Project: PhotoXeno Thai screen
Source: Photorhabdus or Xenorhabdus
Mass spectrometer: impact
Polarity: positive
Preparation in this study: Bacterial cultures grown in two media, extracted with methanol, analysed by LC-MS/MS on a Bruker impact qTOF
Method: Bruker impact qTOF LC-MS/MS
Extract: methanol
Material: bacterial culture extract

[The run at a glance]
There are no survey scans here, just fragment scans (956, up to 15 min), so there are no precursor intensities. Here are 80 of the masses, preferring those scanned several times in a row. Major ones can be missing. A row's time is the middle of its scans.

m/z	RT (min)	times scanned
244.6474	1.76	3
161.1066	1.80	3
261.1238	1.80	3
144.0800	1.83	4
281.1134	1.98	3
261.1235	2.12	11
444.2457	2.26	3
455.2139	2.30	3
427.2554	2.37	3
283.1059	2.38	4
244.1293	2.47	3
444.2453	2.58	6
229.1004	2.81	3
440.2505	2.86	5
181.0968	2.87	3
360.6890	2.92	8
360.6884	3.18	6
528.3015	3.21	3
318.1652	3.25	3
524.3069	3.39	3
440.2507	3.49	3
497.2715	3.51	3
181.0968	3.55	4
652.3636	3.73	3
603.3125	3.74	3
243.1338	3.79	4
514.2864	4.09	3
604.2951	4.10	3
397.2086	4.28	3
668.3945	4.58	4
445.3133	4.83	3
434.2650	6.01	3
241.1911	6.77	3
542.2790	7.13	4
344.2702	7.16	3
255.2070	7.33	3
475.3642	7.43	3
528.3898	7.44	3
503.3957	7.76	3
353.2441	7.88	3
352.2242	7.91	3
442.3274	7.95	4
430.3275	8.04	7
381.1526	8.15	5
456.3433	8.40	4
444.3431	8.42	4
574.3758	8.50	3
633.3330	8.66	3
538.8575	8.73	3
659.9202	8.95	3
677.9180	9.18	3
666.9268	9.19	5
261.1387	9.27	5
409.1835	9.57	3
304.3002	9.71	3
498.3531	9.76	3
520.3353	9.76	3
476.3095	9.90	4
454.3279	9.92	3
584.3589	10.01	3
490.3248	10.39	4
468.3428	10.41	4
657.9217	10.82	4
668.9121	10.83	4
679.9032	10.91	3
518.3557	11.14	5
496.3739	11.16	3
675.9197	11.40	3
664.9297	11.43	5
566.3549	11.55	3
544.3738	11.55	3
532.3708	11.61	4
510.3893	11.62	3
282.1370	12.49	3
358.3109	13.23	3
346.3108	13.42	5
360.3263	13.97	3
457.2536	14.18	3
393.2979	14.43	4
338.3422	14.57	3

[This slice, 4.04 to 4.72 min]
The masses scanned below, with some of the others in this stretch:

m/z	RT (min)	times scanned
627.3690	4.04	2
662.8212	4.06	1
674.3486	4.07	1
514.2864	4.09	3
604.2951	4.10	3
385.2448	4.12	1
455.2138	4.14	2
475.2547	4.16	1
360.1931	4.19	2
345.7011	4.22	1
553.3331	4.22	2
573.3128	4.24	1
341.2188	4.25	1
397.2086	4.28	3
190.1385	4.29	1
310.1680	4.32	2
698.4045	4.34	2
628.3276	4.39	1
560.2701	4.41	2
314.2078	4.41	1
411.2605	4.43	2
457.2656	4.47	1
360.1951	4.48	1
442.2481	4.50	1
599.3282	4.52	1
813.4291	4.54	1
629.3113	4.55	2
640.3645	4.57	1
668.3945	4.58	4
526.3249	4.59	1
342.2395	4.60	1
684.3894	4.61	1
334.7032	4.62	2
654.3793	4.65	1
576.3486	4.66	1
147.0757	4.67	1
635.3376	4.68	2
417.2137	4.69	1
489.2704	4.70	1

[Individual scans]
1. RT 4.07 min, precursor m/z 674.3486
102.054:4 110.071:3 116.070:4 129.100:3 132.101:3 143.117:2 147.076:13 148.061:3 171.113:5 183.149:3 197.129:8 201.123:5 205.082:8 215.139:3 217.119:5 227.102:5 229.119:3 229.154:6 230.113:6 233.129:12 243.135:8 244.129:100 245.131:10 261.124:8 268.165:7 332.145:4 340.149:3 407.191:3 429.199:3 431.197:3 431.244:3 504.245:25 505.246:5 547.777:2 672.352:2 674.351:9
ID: Likely formula C32H47N7O9 ([M+H]+, ion C32H48N7O9+). (p = 0.93).
Peak assignments: 102.054 = C4H8NO2+ | 147.076 = C5H11N2O3+ | 201.123 = C9H17N2O3+ | 205.082 = C8H9N6O+ | 217.119 = C10H13N6+ | 229.154 = C11H21N2O3+ | 233.129 = C18H17+ | 674.351 = C32H48N7O9+ precursor
Possible structures for C32H47N7O9 [M+H]+ (probability): CC(N)C(=O)NC(C(=O)N1CCCC1C(=O)NC(Cc1ccc(O)cc1)C(=O)N1CCCC1C(=O)NC(CCC(N)=O)C(=O)O)C(C)C 0.51 | other 0.49

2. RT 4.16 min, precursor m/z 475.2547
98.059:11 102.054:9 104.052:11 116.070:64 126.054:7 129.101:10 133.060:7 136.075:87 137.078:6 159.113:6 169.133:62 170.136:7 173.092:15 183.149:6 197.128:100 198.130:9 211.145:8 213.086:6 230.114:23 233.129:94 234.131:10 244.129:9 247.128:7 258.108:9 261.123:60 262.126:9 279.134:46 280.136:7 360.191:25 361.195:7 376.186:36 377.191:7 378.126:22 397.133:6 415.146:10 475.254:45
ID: Likely formula C24H34N4O6 ([M+H]+, ion C24H35N4O6+). (p = 0.96). Class: Polypeptides.
Peak assignments: 98.059 = C5H8NO+ | 102.054 = C4H8NO2+ | 116.070 = C5H10NO2+ | 126.054 = C6H8NO2+ | 133.060 = C4H9N2O3+ | 136.075 = C8H10NO+ | 169.133 = C9H17N2O+ | 173.092 = C7H13N2O3+ | 197.128 = C10H17N2O2+ | 213.086 = C9H13N2O4+ | 233.129 = C13H17N2O2+ | 247.128 = C10H19N2O5+ | 261.123 = C14H17N2O3+ | 376.186 = C19H26N3O5+ | 475.254 = C24H35N4O6+ precursor
Possible structures for C24H34N4O6 [M+H]+ (probability): CC(C)C(N)C(=O)N1CCCC1C(=O)NC(Cc1ccc(O)cc1)C(=O)N1CCCC1C(=O)O (in silico) 0.23 | other 0.77

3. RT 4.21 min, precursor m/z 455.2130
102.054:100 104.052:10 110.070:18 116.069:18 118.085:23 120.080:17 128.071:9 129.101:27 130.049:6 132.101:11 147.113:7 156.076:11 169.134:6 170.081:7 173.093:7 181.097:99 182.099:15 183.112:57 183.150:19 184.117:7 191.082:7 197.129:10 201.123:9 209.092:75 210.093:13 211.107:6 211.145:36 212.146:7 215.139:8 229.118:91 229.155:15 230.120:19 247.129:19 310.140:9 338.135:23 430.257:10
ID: Composition C20H31N4O8+; not identified further. (p = 0.93).
Peak assignments: 102.054 = C4H8NO2+ | 110.070 = C5H8N3+ | 116.069 = C5H10NO2+ | 118.085 = C5H12NO2+ | 120.080 = C8H10N+ | 128.071 = C6H10NO2+ | 130.049 = C5H8NO3+ | 132.101 = C6H14NO2+ | 147.113 = C6H15N2O2+ | 156.076 = C6H10N3O2+ | 169.134 = C9H17N2O+ | 170.081 = C8H12NO3+ | 183.112 = C9H15N2O2+ | 201.123 = C9H17N2O3+ | 209.092 = C13H11N3+• | 211.107 = C10H15N2O3+ | 215.139 = C10H19N2O3+ | 229.118 = C10H17N2O4+ | 229.155 = C14H19N3+• | 247.129 = C10H19N2O5+

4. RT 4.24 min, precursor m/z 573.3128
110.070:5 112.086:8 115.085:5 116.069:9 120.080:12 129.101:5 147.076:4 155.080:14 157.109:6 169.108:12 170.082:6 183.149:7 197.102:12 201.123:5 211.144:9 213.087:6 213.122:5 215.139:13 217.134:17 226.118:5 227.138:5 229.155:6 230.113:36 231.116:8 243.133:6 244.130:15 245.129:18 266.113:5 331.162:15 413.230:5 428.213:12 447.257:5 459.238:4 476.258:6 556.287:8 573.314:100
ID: Likely formula C27H40N8O6 ([M+H]+, ion C27H41N8O6+). (p = 0.90). Class: Polypeptides.
Peak assignments: 110.070 = C5H8N3+ | 112.086 = C5H10N3+ | 115.085 = C5H11N2O+ | 116.069 = C5H10NO2+ | 120.080 = C8H10N+ | 147.076 = C5H11N2O3+ | 155.080 = C7H11N2O2+ | 169.108 = C7H13N4O+ | 170.082 = C11H10N2+• | 201.123 = C9H17N2O3+ | 211.144 = C11H19N2O2+ | 213.087 = C10H9N6+ | 213.122 = C10H17N2O3+ | 215.139 = C13H17N3+• | 227.138 = C11H19N2O3+ | 229.155 = C11H21N2O3+ | 428.213 = C23H30N3O5+ | 476.258 = C22H34N7O5+ | 556.287 = C27H38N7O6+ | 573.314 = C27H41N8O6+ precursor

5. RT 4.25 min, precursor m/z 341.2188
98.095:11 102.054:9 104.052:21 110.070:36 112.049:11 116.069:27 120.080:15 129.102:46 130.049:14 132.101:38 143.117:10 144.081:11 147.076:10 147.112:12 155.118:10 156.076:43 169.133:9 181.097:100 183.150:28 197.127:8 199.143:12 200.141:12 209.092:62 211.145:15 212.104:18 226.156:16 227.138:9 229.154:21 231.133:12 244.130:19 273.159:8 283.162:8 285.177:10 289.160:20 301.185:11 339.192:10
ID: By mass alone: 155.118 C8H15N2O+, 144.081 C10H10N+, 130.049 C5H8NO3+, 120.080 C8H10N+, 116.069 C5H10NO2+, 112.049 C4H6N3O+, 102.054 C4H8NO2+, 98.095 C6H12N+. Ranked ion formulas (unconfirmed): C16H29N4O4+ 0.14.

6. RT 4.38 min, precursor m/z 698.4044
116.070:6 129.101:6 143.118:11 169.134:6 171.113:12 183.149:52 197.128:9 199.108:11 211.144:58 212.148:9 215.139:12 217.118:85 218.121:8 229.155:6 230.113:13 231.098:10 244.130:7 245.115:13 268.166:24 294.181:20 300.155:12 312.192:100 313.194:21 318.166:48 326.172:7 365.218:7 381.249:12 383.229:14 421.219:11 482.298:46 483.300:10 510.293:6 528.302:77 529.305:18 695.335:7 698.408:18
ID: Likely formula C32H55N7O10 ([M+H]+, ion C32H56N7O10+). (p = 0.97). Class: Polypeptides.
Peak assignments: 116.070 = C5H10NO2+ | 143.118 = C7H15N2O+ | 171.113 = C8H15N2O2+ | 183.149 = C10H19N2O+ | 197.128 = C10H17N2O2+ | 199.108 = C12H13N3+• | 211.144 = C11H19N2O2+ | 215.139 = C13H17N3+• | 217.118 = C10H13N6+ | 231.098 = C10H11N6O+ | 510.293 = C29H40N3O5+ | 698.408 = C32H56N7O10+ precursor

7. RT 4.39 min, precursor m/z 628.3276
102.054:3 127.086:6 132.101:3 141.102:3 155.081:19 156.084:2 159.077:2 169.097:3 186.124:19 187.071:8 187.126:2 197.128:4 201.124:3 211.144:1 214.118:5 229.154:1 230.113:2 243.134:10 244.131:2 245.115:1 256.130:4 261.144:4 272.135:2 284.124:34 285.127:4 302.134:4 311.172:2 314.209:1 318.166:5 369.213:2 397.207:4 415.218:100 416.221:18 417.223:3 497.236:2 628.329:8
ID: Likely formula C27H45N7O10 ([M+H]+, ion C27H46N7O10+). (p = 0.99).
Peak assignments: 127.086 = C6H11N2O+ | 155.081 = C7H11N2O2+ | 628.329 = C27H46N7O10+ precursor
Possible structures for C27H45N7O10 [M+H]+ (probability): CCC(C)C(NC(=O)C(CCC(=O)O)NC(=O)CNC(=O)C1CCCN1C(=O)C(NC(=O)C(N)CC(N)=O)C(C)C)C(=O)O (in silico) 0.08 | CC(C)CC(NC(=O)C(CCC(=O)O)NC(=O)CNC(=O)C1CCCN1C(=O)C(NC(=O)C(N)CC(N)=O)C(C)C)C(=O)O (in silico) 0.03 | other 0.89

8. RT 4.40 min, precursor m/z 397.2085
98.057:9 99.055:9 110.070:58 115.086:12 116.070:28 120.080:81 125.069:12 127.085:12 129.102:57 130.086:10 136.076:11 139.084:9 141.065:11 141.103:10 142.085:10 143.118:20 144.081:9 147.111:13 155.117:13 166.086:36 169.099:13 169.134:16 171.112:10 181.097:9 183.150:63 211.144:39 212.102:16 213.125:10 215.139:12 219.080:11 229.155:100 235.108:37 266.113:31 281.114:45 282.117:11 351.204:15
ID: Likely formula C18H28N4O6 ([M+H]+, ion C18H29N4O6+). (p = 0.90).
Peak assignments: 99.055 = C4H7N2O+ | 110.070 = C5H8N3+ | 115.086 = C5H11N2O+ | 116.070 = C5H10NO2+ | 120.080 = C8H10N+ | 125.069 = C6H9N2O+ | 127.085 = C6H11N2O+ | 130.086 = C6H12NO2+ | 136.076 = C8H10NO+ | 141.065 = C6H9N2O2+ | 142.085 = C7H12NO2+ | 143.118 = C7H15N2O+ | 144.081 = C10H10N+ | 147.111 = C6H15N2O2+ | 155.117 = C8H15N2O+ | 166.086 = C9H12NO2+ | 171.112 = C8H15N2O2+ | 211.144 = C11H19N2O2+ | 212.102 = C9H14N3O3+ | 215.139 = C10H19N2O3+ | 219.080 = C16H11O+ | 229.155 = C11H21N2O3+ | 235.108 = C15H13N3+• | 281.114 = C16H15N3O2+•

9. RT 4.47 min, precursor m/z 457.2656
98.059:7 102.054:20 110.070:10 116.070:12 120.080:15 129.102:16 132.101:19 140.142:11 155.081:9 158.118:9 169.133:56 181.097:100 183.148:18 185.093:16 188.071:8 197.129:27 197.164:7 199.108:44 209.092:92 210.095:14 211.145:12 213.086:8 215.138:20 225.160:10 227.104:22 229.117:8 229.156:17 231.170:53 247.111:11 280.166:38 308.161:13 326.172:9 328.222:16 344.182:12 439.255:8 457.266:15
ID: Likely formula C21H36N4O7 ([M+H]+, ion C21H37N4O7+). (p = 0.97). Class: Polypeptides.
Peak assignments: 98.059 = C5H8NO+ | 102.054 = C4H8NO2+ | 110.070 = C5H8N3+ | 116.070 = C5H10NO2+ | 120.080 = C8H10N+ | 132.101 = C6H14NO2+ | 140.142 = C9H18N+ | 155.081 = C7H11N2O2+ | 169.133 = C9H17N2O+ | 183.148 = C10H19N2O+ | 185.093 = C11H11N3+• | 188.071 = C11H10NO2+ | 197.164 = C11H21N2O+ | 199.108 = C9H15N2O3+ | 209.092 = C13H11N3+• | 213.086 = C9H13N2O4+ | 215.138 = C10H19N2O3+ | 229.117 = C10H17N2O4+ | 231.170 = C11H23N2O3+ | 247.111 = C18H15O+ | 280.166 = C19H22NO+ | 308.161 = C20H22NO2+ | 326.172 = C20H24NO3+ | 439.255 = C21H35N4O6+ | 457.266 = C21H37N4O7+ precursor
Possible structures for C21H36N4O7 [M+H]+ (probability): CC(C)CC(NC(=O)C(NC(=O)C1CCCN1C(=O)C(N)CCC(=O)O)C(C)C)C(=O)O (in silico) 0.07 | CCC(C)C(NC(=O)C(NC(=O)C1CCCN1C(=O)C(N)CCC(=O)O)C(C)C)C(=O)O (in silico) 0.04 | other 0.89

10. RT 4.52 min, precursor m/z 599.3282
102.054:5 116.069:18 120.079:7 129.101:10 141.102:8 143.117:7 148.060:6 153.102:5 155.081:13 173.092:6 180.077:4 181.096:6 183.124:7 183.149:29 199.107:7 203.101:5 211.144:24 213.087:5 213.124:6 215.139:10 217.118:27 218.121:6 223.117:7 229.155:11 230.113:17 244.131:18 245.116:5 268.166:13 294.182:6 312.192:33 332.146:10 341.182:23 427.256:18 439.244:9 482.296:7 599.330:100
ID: By mass alone: 120.079 C8H10N+, 116.069 C5H10NO2+, 102.054 C4H8NO2+. Often a marker: 120.079 (phenylalanine immonium); isomers are possible.

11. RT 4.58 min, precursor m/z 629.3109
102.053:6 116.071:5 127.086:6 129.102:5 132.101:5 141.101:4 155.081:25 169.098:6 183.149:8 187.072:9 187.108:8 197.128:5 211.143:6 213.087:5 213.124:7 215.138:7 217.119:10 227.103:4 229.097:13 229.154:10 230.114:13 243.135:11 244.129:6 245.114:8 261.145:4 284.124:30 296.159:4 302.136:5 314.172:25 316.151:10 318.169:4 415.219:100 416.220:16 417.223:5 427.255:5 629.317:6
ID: Likely formula C27H44N6O11 ([M+H]+, ion C27H45N6O11+). (p = 0.90).
Peak assignments: 102.053 = C4H8NO2+ | 116.071 = C5H10NO2+ | 127.086 = C6H11N2O+ | 132.101 = C6H14NO2+ | 141.101 = C7H13N2O+ | 155.081 = C7H11N2O2+ | 183.149 = C10H19N2O+ | 187.072 = C8H7N6+ | 197.128 = C10H17N2O2+ | 211.143 = C11H19N2O2+ | 215.138 = C10H19N2O3+ | 217.119 = C10H13N6+ | 227.103 = C11H11N6+ | 229.097 = C13H13N2O2+ | 229.154 = C11H21N2O3+ | 296.159 = C14H22N3O4+ | 302.136 = C17H20NO4+ | 415.219 = C23H31N2O5+ | 629.317 = C27H45N6O11+ precursor

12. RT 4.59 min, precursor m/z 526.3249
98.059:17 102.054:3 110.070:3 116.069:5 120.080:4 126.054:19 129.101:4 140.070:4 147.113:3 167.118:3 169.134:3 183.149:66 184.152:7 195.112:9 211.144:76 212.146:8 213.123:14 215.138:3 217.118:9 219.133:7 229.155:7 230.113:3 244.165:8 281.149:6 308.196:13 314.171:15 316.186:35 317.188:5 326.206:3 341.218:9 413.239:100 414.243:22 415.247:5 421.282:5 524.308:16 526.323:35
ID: Likely formula C25H43N5O7 ([M+H]+, ion C25H44N5O7+). (p = 0.91). Class: Polypeptides.
Peak assignments: 98.059 = C5H8NO+ | 116.069 = C5H10NO2+ | 126.054 = C6H8NO2+ | 140.070 = C7H10NO2+ | 183.149 = C10H19N2O+ | 195.112 = C10H15N2O2+ | 211.144 = C11H19N2O2+ | 213.123 = C10H17N2O3+ | 217.118 = C9H17N2O4+ | 219.133 = C9H19N2O4+ | 281.149 = C14H21N2O4+ | 314.171 = C16H26O6+• | 526.323 = C25H44N5O7+ precursor

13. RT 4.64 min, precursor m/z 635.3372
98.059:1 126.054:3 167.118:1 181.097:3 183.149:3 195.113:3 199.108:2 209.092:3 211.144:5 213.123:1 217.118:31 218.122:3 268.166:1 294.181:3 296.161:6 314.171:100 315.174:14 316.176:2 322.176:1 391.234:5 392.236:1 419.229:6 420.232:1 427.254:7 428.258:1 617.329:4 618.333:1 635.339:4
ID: Likely formula C30H46N6O9 ([M+H]+, ion C30H47N6O9+). (p = 0.93). Class: Polypeptides.
Peak assignments: 211.144 = C11H19N2O2+ | 419.229 = C21H31N4O5+ | 635.339 = C30H47N6O9+ precursor
Possible structures for C30H46N6O9 [M+H]+ (probability): CC(C)CC(NC(=O)C1CCCN1C(=O)C1CCC(=O)N1)C(=O)N1CCCC1C(=O)N1CCCC1C(=O)NC(C(=O)O)C(C)O (in silico) 0.13 | CCC(C)C(NC(=O)C1CCCN1C(=O)C1CCC(=O)N1)C(=O)N1CCCC1C(=O)N1CCCC1C(=O)NC(C(=O)O)C(C)O (in silico) 0.03 | other 0.84

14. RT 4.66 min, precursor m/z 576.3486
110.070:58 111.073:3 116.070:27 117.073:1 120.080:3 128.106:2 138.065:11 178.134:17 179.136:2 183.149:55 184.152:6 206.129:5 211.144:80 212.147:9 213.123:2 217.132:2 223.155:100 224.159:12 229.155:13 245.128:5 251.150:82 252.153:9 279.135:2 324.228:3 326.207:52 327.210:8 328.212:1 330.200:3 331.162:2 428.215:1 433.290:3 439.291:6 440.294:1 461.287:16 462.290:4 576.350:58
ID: Likely formula C28H45N7O6 ([M+H]+, ion C28H46N7O6+). (p = 1.00). Class: Polypeptides.
Peak assignments: 110.070 = C5H8N3+ | 116.070 = C5H10NO2+ | 138.065 = C6H8N3O+ | 178.134 = C10H16N3+ | 183.149 = C10H19N2O+ | 211.144 = C11H19N2O2+ | 229.155 = C11H21N2O3+ | 245.128 = C14H17N2O2+ | 576.350 = C28H46N7O6+ precursor
Possible structures for C28H45N7O6 [M+H]+ (probability): CC(C)CC(NC(=O)C1CCCN1C(=O)C(CC(C)C)NC(=O)C(N)Cc1cnc[nH]1)C(=O)N1CCCC1C(=O)O 0.13 | CCC(C)C(NC(=O)C1CCCN1C(=O)C(NC(=O)C(N)Cc1cnc[nH]1)C(C)CC)C(=O)N1CCCC1C(=O)O (in silico) 0.04 | CCC(C)C(NC(=O)C(N)Cc1cnc[nH]1)C(=O)N1CCCC1C(=O)NC(CC(C)C)C(=O)N1CCCC1C(=O)O (in silico) 0.03 | other 0.80

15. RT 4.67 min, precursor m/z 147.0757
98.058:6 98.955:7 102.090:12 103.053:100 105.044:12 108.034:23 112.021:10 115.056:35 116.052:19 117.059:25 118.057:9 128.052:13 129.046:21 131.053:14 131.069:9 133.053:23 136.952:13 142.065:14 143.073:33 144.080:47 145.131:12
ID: No confident match or formula.

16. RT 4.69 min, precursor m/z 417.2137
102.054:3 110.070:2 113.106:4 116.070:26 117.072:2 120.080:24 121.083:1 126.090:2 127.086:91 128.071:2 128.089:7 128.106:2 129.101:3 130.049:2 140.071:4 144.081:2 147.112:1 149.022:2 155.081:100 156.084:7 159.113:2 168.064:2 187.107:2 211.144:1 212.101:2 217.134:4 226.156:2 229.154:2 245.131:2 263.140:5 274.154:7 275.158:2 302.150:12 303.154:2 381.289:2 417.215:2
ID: Likely formula C21H28N4O5 ([M+H]+, ion C21H29N4O5+). (p = 0.95). Class: Polypeptides.
Peak assignments: 113.106 = C6H13N2+ | 116.070 = C5H10NO2+ | 120.080 = C8H10N+ | 127.086 = C6H11N2O+ | 140.071 = C7H10NO2+ | 155.081 = C7H11N2O2+ | 417.215 = C21H29N4O5+ precursor
Possible structures for C21H28N4O5 [M+H]+ (probability): NCC(=O)N1CCCC1C(=O)NC(Cc1ccccc1)C(=O)N1CCCC1C(=O)O (in silico) 0.21 | other 0.79

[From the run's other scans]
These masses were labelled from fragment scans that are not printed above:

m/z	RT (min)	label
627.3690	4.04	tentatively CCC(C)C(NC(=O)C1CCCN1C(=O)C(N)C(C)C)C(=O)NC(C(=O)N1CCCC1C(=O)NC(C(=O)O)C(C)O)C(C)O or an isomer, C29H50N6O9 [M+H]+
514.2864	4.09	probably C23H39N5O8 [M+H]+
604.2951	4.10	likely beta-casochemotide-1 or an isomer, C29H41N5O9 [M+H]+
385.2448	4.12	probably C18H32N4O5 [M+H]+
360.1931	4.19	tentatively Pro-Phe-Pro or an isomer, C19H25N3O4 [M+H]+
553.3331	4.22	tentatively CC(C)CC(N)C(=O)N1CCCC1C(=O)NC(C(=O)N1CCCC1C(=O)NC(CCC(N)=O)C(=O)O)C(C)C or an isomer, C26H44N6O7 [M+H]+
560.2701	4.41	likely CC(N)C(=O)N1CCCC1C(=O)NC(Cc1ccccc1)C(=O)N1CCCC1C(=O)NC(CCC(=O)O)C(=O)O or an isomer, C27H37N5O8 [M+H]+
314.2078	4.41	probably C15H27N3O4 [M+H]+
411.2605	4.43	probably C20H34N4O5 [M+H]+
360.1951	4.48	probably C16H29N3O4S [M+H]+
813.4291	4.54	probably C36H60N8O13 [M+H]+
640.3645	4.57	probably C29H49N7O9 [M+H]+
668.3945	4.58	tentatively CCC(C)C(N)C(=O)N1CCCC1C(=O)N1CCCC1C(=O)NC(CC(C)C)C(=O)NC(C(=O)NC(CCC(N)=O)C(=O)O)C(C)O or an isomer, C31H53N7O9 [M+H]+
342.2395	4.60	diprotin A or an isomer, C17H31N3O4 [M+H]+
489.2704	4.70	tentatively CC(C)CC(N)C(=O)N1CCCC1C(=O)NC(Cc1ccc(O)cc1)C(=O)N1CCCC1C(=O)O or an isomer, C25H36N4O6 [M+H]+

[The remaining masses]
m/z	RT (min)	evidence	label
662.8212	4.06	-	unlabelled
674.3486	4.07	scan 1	probably C32H47N7O9 [M+H]+
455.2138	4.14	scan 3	C20H31N4O8+
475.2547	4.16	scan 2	probably C24H34N4O6 [M+H]+
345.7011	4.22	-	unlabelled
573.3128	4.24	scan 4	probably C27H40N8O6 [M+H]+
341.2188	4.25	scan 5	unlabelled
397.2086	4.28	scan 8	probably C18H28N4O6 [M+H]+
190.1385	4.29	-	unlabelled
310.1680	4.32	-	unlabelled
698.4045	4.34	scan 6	probably C32H55N7O10 [M+H]+
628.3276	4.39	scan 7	probably C27H45N7O10 [M+H]+
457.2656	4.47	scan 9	probably C21H36N4O7 [M+H]+
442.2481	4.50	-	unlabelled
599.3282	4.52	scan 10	unlabelled
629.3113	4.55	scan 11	probably C27H44N6O11 [M+H]+
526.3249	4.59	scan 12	probably C25H43N5O7 [M+H]+
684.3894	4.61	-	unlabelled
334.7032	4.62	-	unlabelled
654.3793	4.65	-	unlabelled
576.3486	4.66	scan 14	probably C28H45N7O6 [M+H]+
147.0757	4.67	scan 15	unlabelled
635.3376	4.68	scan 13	probably C30H46N6O9 [M+H]+
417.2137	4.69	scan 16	probably C21H28N4O5 [M+H]+